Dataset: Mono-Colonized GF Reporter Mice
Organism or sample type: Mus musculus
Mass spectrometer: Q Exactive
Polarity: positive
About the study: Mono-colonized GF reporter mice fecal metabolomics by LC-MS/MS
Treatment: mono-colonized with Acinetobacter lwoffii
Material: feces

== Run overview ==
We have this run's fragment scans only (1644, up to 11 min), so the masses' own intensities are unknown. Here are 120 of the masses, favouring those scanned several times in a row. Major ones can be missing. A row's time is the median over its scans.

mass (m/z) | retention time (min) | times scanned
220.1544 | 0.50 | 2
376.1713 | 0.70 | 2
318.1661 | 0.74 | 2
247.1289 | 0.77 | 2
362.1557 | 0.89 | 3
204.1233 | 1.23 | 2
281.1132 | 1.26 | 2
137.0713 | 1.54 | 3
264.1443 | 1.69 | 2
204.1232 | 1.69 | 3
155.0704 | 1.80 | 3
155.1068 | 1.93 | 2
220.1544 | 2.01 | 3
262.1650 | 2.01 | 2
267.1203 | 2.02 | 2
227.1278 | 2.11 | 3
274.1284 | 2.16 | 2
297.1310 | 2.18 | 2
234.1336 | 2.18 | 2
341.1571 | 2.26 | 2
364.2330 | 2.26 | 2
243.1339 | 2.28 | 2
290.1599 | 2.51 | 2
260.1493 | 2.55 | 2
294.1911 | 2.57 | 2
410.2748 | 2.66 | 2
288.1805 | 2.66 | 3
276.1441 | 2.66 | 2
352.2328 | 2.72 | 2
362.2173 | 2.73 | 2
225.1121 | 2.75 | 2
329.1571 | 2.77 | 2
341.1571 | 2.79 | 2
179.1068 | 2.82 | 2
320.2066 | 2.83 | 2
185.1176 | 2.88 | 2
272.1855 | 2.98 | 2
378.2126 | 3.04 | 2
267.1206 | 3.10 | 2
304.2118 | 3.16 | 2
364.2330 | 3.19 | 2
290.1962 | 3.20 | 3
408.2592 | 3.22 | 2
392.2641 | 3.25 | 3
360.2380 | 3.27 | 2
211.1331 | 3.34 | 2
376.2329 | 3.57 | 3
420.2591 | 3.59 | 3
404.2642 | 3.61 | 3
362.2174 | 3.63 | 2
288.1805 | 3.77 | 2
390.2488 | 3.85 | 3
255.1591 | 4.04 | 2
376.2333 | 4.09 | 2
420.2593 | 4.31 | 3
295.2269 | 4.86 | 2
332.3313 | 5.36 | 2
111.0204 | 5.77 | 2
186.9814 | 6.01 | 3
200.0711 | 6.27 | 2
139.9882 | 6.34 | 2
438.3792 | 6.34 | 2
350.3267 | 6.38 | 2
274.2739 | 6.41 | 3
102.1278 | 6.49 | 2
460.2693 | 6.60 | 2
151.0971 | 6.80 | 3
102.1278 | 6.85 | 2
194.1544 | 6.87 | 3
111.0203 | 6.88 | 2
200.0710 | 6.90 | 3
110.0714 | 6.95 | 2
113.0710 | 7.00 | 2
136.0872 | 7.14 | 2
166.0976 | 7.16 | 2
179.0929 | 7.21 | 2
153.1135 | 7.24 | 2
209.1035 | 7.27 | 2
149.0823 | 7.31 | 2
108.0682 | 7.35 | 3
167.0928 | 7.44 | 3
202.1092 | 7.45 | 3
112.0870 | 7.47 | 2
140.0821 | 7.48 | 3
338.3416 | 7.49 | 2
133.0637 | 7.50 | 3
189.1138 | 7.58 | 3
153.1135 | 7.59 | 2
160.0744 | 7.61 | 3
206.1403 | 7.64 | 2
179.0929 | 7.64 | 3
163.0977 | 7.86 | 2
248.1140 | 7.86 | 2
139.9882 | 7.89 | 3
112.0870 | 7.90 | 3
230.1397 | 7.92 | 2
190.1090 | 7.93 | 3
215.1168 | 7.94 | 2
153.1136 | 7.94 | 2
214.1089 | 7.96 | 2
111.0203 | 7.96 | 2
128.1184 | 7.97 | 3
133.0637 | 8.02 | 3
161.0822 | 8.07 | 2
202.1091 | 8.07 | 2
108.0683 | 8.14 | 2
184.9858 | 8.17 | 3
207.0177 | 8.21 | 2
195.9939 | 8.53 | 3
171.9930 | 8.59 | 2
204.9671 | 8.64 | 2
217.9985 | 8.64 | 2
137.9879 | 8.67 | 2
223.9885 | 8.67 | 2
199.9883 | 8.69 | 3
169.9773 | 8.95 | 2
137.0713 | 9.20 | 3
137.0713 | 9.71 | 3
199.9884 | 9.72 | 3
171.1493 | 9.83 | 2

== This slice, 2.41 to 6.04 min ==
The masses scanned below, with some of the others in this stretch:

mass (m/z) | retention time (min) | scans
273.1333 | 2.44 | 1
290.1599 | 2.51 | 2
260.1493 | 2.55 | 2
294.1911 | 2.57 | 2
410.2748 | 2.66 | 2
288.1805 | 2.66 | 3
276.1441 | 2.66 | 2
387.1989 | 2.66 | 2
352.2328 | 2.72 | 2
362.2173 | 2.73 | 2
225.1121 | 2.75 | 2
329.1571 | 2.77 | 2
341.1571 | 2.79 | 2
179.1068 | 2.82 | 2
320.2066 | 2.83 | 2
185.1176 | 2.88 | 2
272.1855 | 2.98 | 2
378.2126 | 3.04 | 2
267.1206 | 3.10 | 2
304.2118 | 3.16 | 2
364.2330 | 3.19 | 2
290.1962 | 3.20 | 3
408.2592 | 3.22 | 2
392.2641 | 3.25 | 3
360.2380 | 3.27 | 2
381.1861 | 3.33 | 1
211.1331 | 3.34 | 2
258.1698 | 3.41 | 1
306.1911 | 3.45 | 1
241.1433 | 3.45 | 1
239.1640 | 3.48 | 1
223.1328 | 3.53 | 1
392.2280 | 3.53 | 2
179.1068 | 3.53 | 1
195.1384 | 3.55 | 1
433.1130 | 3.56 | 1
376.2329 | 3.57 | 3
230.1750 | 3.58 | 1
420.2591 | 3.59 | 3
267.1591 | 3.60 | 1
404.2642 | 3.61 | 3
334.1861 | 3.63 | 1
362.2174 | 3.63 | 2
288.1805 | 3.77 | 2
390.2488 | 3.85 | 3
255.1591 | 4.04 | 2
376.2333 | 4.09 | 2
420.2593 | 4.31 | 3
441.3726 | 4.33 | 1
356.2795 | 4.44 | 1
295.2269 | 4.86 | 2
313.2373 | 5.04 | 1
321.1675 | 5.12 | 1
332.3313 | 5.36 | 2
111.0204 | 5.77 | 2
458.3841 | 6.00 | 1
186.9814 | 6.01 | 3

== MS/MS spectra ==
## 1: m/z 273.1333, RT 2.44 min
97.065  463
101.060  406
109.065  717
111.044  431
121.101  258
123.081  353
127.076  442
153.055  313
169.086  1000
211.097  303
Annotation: Level 4: C13H21O6+.
Fragment ions:
m/z 97.065 C6H9O+ (loss of C7H12O5)
m/z 101.060 C5H9O2+ (loss of C8H12O4)
m/z 109.065 C7H9O+ (loss of C6H12O5)
m/z 111.044 C6H7O2+ (loss of C7H14O4)
m/z 121.101 C9H13+ (loss of C4H8O6)
m/z 127.076 C7H11O2+ (loss of C6H10O4)
m/z 153.055 C8H9O3+ (loss of C5H12O3)
m/z 169.086 C9H13O3+ (loss of C4H8O3)
m/z 211.097 C11H15O4+ (loss of C2H6O2)

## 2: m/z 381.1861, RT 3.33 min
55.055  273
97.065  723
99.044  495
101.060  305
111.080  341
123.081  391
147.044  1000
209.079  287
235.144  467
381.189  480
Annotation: Best ion formula, uncertain: C18H30NaO7+. Confidence 0.61.
Fragment ions:
m/z 55.055 C4H7+
m/z 97.065 C6H9O+
m/z 99.044 C5H7O2+
m/z 101.060 C5H9O2+
m/z 111.080 C7H11O+
m/z 147.044 C9H7O2+
m/z 209.079 C9H14NaO4+ (loss of C9H16O3)
m/z 381.189 precursor

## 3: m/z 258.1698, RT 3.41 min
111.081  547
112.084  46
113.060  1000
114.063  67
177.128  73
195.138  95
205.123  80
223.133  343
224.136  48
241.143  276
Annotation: Composition C13H24NO4+; not identified further. Confidence 1.00.
Fragment ions:
m/z 111.081 C7H11O+ (loss of C6H13NO3)
m/z 113.060 C6H9O2+ (loss of C7H15NO2)
m/z 177.128 C12H17O+
m/z 195.138 C12H19O2+ (loss of CH5NO2)
m/z 205.123 C13H17O2+ (loss of 2 H2O + NH3)
m/z 223.133 C13H19O3+ (loss of H2O + NH3)
m/z 241.143 C13H21O4+ (loss of NH3)

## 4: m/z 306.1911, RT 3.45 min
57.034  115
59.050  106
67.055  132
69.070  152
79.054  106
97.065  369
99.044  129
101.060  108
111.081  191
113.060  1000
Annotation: C14H28NO6+; most likely C14H24O6 as [M+NH4]+. No structure assigned. Confidence 0.97.
Fragment ions:
m/z 57.034 C3H5O+
m/z 59.050 C3H7O+
m/z 67.055 C5H7+
m/z 69.070 C5H9+
m/z 79.054 C6H7+
m/z 97.065 C6H9O+
m/z 99.044 C5H7O2+
m/z 101.060 C5H9O2+
m/z 111.081 C7H11O+ (loss of C7H17NO5)
m/z 113.060 C6H9O2+ (loss of C8H19NO4)

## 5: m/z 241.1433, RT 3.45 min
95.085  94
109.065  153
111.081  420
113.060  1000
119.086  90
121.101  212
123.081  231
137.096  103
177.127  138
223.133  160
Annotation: Composition C13H21O4+; not identified further. Confidence 0.98.
Fragment ions:
m/z 95.085 C7H11+ (loss of C6H10O4)
m/z 109.065 C7H9O+ (loss of C6H12O3)
m/z 111.081 C7H11O+ (loss of C6H10O3)
m/z 113.060 C6H9O2+ (loss of C7H12O2)
m/z 119.086 C9H11+ (loss of C4H10O4)
m/z 121.101 C9H13+ (loss of C4H8O4)
m/z 137.096 C9H13O+ (loss of C4H8O3)
m/z 177.127 C12H17O+ (loss of CH2O2 + H2O)
m/z 223.133 C13H19O3+ (loss of H2O)

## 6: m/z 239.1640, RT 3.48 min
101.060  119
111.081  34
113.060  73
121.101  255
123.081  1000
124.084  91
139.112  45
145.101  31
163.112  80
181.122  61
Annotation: Composition C14H23O3+; not identified further. Confidence 0.97.
Fragment ions:
m/z 101.060 C5H9O2+ (loss of C9H14O)
m/z 113.060 C6H9O2+ (loss of C8H14O)
m/z 121.101 C9H13+ (loss of C5H10O3)
m/z 139.112 C9H15O+ (loss of C5H8O2)
m/z 163.112 C11H15O+ (loss of C3H8O2)
m/z 181.122 C11H17O2+ (loss of C3H6O)

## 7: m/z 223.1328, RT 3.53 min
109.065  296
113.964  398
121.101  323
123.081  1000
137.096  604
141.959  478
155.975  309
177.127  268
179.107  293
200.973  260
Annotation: Composition C13H19O3+; not identified further. Confidence 0.99.
Fragment ions:
m/z 109.065 C7H9O+ (loss of C6H10O2)
m/z 121.101 C9H13+ (loss of C4H6O3)
m/z 137.096 C9H13O+ (loss of C4H6O2)
m/z 177.127 C12H17O+ (loss of CH2O2)
m/z 179.107 C11H15O2+ (loss of C2H4O)

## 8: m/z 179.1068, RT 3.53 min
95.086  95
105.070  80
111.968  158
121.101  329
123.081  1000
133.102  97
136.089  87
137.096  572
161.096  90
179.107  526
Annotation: Composition C11H15O2+; not identified further. Confidence 1.00.
Fragment ions:
m/z 95.086 C7H11+ (loss of C4H4O2)
m/z 105.070 C8H9+ (loss of C3H6O2)
m/z 121.101 C9H13+ (loss of C2H2O2)
m/z 133.102 C10H13+ (loss of CH2O2)
m/z 137.096 C9H13O+ (loss of C2H2O)
m/z 161.096 C11H13O+ (loss of H2O)
m/z 179.107 precursor

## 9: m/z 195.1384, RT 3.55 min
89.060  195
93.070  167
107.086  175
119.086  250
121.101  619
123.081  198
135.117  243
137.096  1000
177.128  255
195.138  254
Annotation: Composition C12H19O2+; not identified further. Confidence 1.00.
Fragment ions:
m/z 93.070 C7H9+ (loss of C5H10O2)
m/z 107.086 C8H11+ (loss of C4H8O2)
m/z 119.086 C9H11+ (loss of C3H8O2)
m/z 121.101 C9H13+ (loss of C3H6O2)
m/z 135.117 C10H15+ (loss of C2H4O2)
m/z 137.096 C9H13O+ (loss of C3H6O)
m/z 177.128 C12H17O+ (loss of H2O)
m/z 195.138 precursor

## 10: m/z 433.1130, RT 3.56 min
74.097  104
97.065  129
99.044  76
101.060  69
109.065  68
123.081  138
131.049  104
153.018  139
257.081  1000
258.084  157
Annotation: Composition C21H21O10+; not identified further. Confidence 1.00.
Fragment ions:
m/z 97.065 C6H9O+
m/z 99.044 C5H7O2+
m/z 101.060 C5H9O2+
m/z 109.065 C7H9O+
m/z 131.049 C9H7O+
m/z 153.018 C7H5O4+
m/z 257.081 C15H13O4+ (loss of C6H8O6)

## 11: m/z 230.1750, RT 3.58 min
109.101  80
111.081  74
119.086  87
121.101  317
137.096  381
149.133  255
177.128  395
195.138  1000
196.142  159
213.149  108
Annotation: C12H24NO3+; most likely C12H20O3 as [M+NH4]+. No structure assigned. Confidence 0.96.
Fragment ions:
m/z 109.101 C8H13+ (loss of C4H11NO3)
m/z 111.081 C7H11O+ (loss of C5H13NO2)
m/z 119.086 C9H11+
m/z 121.101 C9H13+
m/z 137.096 C9H13O+
m/z 149.133 C11H17+
m/z 177.128 C12H17O+ (loss of 2 H2O + NH3)
m/z 195.138 C12H19O2+ (loss of H2O + NH3)
m/z 213.149 C12H21O3+ (loss of NH3)

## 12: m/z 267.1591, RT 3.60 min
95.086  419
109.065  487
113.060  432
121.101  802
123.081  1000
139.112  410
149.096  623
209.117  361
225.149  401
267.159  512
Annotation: Composition C15H23O4+; not identified further. Confidence 1.00.
Fragment ions:
m/z 95.086 C7H11+ (loss of C8H12O4)
m/z 109.065 C7H9O+ (loss of C8H14O3)
m/z 113.060 C6H9O2+ (loss of C9H14O2)
m/z 121.101 C9H13+ (loss of C6H10O4)
m/z 139.112 C9H15O+ (loss of C6H8O3)
m/z 149.096 C10H13O+ (loss of C5H10O3)
m/z 209.117 C12H17O3+ (loss of C3H6O)
m/z 225.149 C13H21O3+ (loss of C2H2O)
m/z 267.159 precursor

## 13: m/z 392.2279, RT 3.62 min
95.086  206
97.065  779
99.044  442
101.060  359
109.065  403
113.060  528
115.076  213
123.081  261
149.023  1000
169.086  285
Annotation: C18H34NO8+; most likely C18H30O8 as [M+NH4]+. No structure assigned. Confidence 0.98.
Fragment ions:
m/z 95.086 C7H11+
m/z 97.065 C6H9O+
m/z 99.044 C5H7O2+
m/z 101.060 C5H9O2+
m/z 109.065 C7H9O+
m/z 113.060 C6H9O2+
m/z 115.076 C6H11O2+
m/z 149.023 C8H5O3+
m/z 169.086 C9H13O3+

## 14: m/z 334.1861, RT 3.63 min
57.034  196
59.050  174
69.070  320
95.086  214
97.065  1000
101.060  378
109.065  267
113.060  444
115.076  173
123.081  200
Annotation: C15H28NO7+; most likely C15H24O7 as [M+NH4]+. No structure assigned. Confidence 0.91.
Chance of each structure for C15H24O7 [M+NH4]+:
CC1(C)OCC(C2OC(C)(C)OC2C2OC(C)(C)OC2=O)O1, p=0.11
none of these, p=0.89
Fragment ions:
m/z 57.034 C3H5O+
m/z 59.050 C3H7O+
m/z 69.070 C5H9+
m/z 95.086 C7H11+
m/z 97.065 C6H9O+
m/z 101.060 C5H9O2+
m/z 109.065 C7H9O+
m/z 113.060 C6H9O2+
m/z 115.076 C6H11O2+

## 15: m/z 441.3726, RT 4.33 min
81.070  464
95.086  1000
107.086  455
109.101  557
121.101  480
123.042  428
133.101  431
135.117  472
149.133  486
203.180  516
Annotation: Composition C30H49O2+; not identified further. Confidence 1.00. Likely class: Prenol lipids.
Fragment ions:
m/z 81.070 C6H9+
m/z 95.086 C7H11+
m/z 107.086 C8H11+
m/z 109.101 C8H13+
m/z 121.101 C9H13+
m/z 133.101 C10H13+
m/z 135.117 C10H15+
m/z 149.133 C11H17+
m/z 203.180 C15H23+

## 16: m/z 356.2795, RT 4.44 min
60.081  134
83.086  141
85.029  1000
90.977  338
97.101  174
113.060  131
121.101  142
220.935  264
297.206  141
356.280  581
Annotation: Level 3: CAR 13:1 | C20H37NO4 | [M+H]+.
Fragment ions:
m/z 60.081 C3H10N+
m/z 83.086 C6H11+
m/z 85.029 C4H5O2+
m/z 97.101 C7H13+
m/z 113.060 C6H9O2+
m/z 121.101 C9H13+
m/z 297.206 C17H29O4+ (loss of C3H9N)
m/z 356.280 precursor

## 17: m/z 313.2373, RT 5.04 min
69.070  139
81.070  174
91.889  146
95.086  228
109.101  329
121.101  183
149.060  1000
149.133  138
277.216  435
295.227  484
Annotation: A weak lead: FA 18:2;O2, C18H32O4, [M+H]+. Confidence 0.51.
Fragment ions:
m/z 69.070 C5H9+
m/z 81.070 C6H9+
m/z 95.086 C7H11+
m/z 109.101 C8H13+
m/z 121.101 C9H13+ (loss of C9H20O4)
m/z 149.060 C9H9O2+
m/z 149.133 C11H17+ (loss of C7H16O4)
m/z 277.216 C18H29O2+ (loss of 2 H2O)
m/z 295.227 C18H31O3+ (loss of H2O)

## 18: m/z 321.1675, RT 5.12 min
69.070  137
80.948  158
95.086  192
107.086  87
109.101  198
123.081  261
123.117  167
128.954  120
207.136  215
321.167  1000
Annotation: Best ion formula, uncertain: C16H26NaO5+. This ion alone may not settle the call. Confidence 0.51.
Fragment ions:
m/z 69.070 C5H9+
m/z 95.086 C7H11+
m/z 107.086 C8H11+
m/z 109.101 C8H13+
m/z 123.117 C9H15+ (loss of C7H11NaO5)
m/z 207.136 C11H20NaO2+ (loss of C5H6O3)
m/z 321.167 precursor

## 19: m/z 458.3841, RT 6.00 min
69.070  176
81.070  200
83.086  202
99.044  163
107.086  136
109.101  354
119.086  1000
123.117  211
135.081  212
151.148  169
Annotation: Best ion formula, uncertain: C26H52NO5+. This ion alone may not settle the call. Confidence 0.86.
Fragment ions:
m/z 69.070 C5H9+
m/z 81.070 C6H9+
m/z 83.086 C6H11+
m/z 99.044 C5H7O2+
m/z 107.086 C8H11+
m/z 109.101 C8H13+
m/z 119.086 C9H11+
m/z 123.117 C9H15+
m/z 135.081 C9H11O+
m/z 151.148 C11H19+

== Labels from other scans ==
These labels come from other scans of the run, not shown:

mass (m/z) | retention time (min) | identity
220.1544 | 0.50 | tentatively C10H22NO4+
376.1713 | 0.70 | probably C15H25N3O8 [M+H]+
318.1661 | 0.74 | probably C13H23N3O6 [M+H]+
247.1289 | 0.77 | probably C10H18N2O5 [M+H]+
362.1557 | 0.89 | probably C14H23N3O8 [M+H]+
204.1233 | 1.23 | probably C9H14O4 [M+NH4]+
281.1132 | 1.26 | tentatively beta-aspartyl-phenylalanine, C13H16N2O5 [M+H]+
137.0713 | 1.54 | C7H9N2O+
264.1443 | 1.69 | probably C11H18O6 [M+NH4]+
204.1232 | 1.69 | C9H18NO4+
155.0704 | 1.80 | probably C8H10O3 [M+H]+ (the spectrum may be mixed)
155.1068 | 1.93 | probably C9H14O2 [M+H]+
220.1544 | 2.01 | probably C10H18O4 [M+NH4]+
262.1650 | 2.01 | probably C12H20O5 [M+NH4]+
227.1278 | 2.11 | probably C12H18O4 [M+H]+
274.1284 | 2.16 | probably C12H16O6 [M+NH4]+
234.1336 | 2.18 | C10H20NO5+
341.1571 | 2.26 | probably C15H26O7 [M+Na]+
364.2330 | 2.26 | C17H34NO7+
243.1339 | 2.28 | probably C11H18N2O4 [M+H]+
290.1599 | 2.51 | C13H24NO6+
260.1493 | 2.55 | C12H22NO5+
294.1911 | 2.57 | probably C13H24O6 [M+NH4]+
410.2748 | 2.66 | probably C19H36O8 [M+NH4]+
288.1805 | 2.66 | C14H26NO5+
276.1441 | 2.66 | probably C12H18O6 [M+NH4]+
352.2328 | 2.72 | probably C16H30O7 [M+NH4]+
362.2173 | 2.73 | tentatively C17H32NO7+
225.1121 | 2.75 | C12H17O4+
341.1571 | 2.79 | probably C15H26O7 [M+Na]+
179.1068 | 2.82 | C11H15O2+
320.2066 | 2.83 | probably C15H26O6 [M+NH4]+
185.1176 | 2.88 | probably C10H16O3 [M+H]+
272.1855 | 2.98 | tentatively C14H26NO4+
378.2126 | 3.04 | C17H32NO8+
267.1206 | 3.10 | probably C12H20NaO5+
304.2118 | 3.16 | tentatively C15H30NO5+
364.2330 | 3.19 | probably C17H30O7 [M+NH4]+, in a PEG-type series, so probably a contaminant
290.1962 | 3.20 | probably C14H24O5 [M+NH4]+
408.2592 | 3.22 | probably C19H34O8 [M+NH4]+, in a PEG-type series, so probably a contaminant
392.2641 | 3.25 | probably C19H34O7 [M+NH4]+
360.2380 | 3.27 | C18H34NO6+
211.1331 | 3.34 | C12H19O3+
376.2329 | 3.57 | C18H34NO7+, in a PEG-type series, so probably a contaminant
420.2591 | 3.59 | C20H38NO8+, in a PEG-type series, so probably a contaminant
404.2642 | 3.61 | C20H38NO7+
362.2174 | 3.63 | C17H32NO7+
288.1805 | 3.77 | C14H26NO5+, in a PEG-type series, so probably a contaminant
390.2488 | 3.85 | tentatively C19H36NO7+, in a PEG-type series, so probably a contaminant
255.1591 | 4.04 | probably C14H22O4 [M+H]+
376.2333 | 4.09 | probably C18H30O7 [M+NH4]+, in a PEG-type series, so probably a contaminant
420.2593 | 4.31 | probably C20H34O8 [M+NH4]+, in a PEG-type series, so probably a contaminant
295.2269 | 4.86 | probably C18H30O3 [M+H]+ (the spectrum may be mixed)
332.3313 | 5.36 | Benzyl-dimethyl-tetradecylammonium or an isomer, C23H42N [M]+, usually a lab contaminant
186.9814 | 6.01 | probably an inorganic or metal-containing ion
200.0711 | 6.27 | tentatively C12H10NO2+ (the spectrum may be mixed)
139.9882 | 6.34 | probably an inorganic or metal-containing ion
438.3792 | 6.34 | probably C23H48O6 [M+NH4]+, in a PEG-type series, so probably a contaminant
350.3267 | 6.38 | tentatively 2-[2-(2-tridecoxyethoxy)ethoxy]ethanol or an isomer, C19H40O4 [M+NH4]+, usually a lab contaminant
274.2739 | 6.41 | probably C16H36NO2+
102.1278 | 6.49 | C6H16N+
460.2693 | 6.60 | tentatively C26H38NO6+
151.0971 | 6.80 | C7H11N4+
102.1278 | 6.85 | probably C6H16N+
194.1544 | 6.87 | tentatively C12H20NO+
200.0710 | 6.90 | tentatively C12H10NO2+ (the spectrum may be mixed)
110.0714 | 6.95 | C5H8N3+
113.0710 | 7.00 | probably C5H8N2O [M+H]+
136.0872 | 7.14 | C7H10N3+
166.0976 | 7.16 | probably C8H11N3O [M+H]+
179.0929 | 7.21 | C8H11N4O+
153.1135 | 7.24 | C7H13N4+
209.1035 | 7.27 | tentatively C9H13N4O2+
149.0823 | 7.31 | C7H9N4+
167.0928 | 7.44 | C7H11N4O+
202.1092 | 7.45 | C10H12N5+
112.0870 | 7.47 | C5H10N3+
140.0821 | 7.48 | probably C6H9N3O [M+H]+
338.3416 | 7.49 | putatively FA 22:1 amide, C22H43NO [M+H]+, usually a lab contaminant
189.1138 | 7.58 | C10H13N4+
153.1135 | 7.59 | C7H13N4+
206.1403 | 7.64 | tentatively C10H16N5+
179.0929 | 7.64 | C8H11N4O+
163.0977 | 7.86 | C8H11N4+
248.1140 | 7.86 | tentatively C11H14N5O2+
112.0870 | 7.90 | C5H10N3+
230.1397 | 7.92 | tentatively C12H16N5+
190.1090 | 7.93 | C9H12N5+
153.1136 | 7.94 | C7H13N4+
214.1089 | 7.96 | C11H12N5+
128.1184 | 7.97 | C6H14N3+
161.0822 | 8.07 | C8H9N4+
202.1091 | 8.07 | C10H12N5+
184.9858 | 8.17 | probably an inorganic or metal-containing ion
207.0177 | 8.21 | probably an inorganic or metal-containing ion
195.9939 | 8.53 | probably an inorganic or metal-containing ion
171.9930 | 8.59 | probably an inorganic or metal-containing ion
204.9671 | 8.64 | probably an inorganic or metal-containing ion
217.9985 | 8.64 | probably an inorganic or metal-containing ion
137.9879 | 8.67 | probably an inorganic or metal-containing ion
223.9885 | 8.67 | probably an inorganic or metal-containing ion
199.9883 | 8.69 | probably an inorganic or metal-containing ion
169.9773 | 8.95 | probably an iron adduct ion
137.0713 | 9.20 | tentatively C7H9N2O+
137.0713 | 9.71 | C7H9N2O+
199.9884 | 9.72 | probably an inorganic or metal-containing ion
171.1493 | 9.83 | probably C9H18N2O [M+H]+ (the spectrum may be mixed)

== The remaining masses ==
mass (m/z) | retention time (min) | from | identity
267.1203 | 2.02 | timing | probably [M+Na]+ of the molecule that gives 262.1650 (C12H20O5)
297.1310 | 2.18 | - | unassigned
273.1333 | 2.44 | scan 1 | C13H21O6+
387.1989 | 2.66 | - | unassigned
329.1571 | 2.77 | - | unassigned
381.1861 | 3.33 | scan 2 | tentatively C18H30NaO7+
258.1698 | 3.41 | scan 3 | C13H24NO4+
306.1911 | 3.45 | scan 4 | probably C14H24O6 [M+NH4]+
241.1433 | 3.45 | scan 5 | C13H21O4+
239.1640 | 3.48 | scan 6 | C14H23O3+
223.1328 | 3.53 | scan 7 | C13H19O3+
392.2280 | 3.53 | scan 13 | probably C18H30O8 [M+NH4]+
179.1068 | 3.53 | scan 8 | C11H15O2+
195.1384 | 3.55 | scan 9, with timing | probably [M+H-H2O]+ of the molecule that gives 230.1750 (C12H20O3)
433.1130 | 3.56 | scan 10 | C21H21O10+
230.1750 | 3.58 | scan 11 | probably C12H20O3 [M+NH4]+
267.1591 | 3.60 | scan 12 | C15H23O4+
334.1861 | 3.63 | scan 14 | probably C15H24O7 [M+NH4]+
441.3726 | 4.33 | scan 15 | C30H49O2+
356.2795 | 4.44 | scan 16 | CAR 13:1, C20H37NO4 [M+H]+
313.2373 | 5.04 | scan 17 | tentatively FA 18:2;O2, C18H32O4 [M+H]+
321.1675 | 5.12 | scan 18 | tentatively C16H26NaO5+
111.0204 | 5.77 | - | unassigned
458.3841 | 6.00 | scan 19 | tentatively C26H52NO5+
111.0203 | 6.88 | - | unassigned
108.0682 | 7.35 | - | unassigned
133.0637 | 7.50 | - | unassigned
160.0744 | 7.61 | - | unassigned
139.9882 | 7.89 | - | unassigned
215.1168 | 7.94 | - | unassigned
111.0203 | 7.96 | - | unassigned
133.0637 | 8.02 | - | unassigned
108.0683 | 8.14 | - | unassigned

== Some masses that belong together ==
- At 2.01 min, 2 masses probably come from one molecule, C12H20O5: 262.1650 [M+NH4]+ and 267.1203 [M+Na]+.
- At 3.58 min, 2 masses probably come from one molecule, C12H20O3: 230.1750 [M+NH4]+ and 195.1384 [M+H-H2O]+.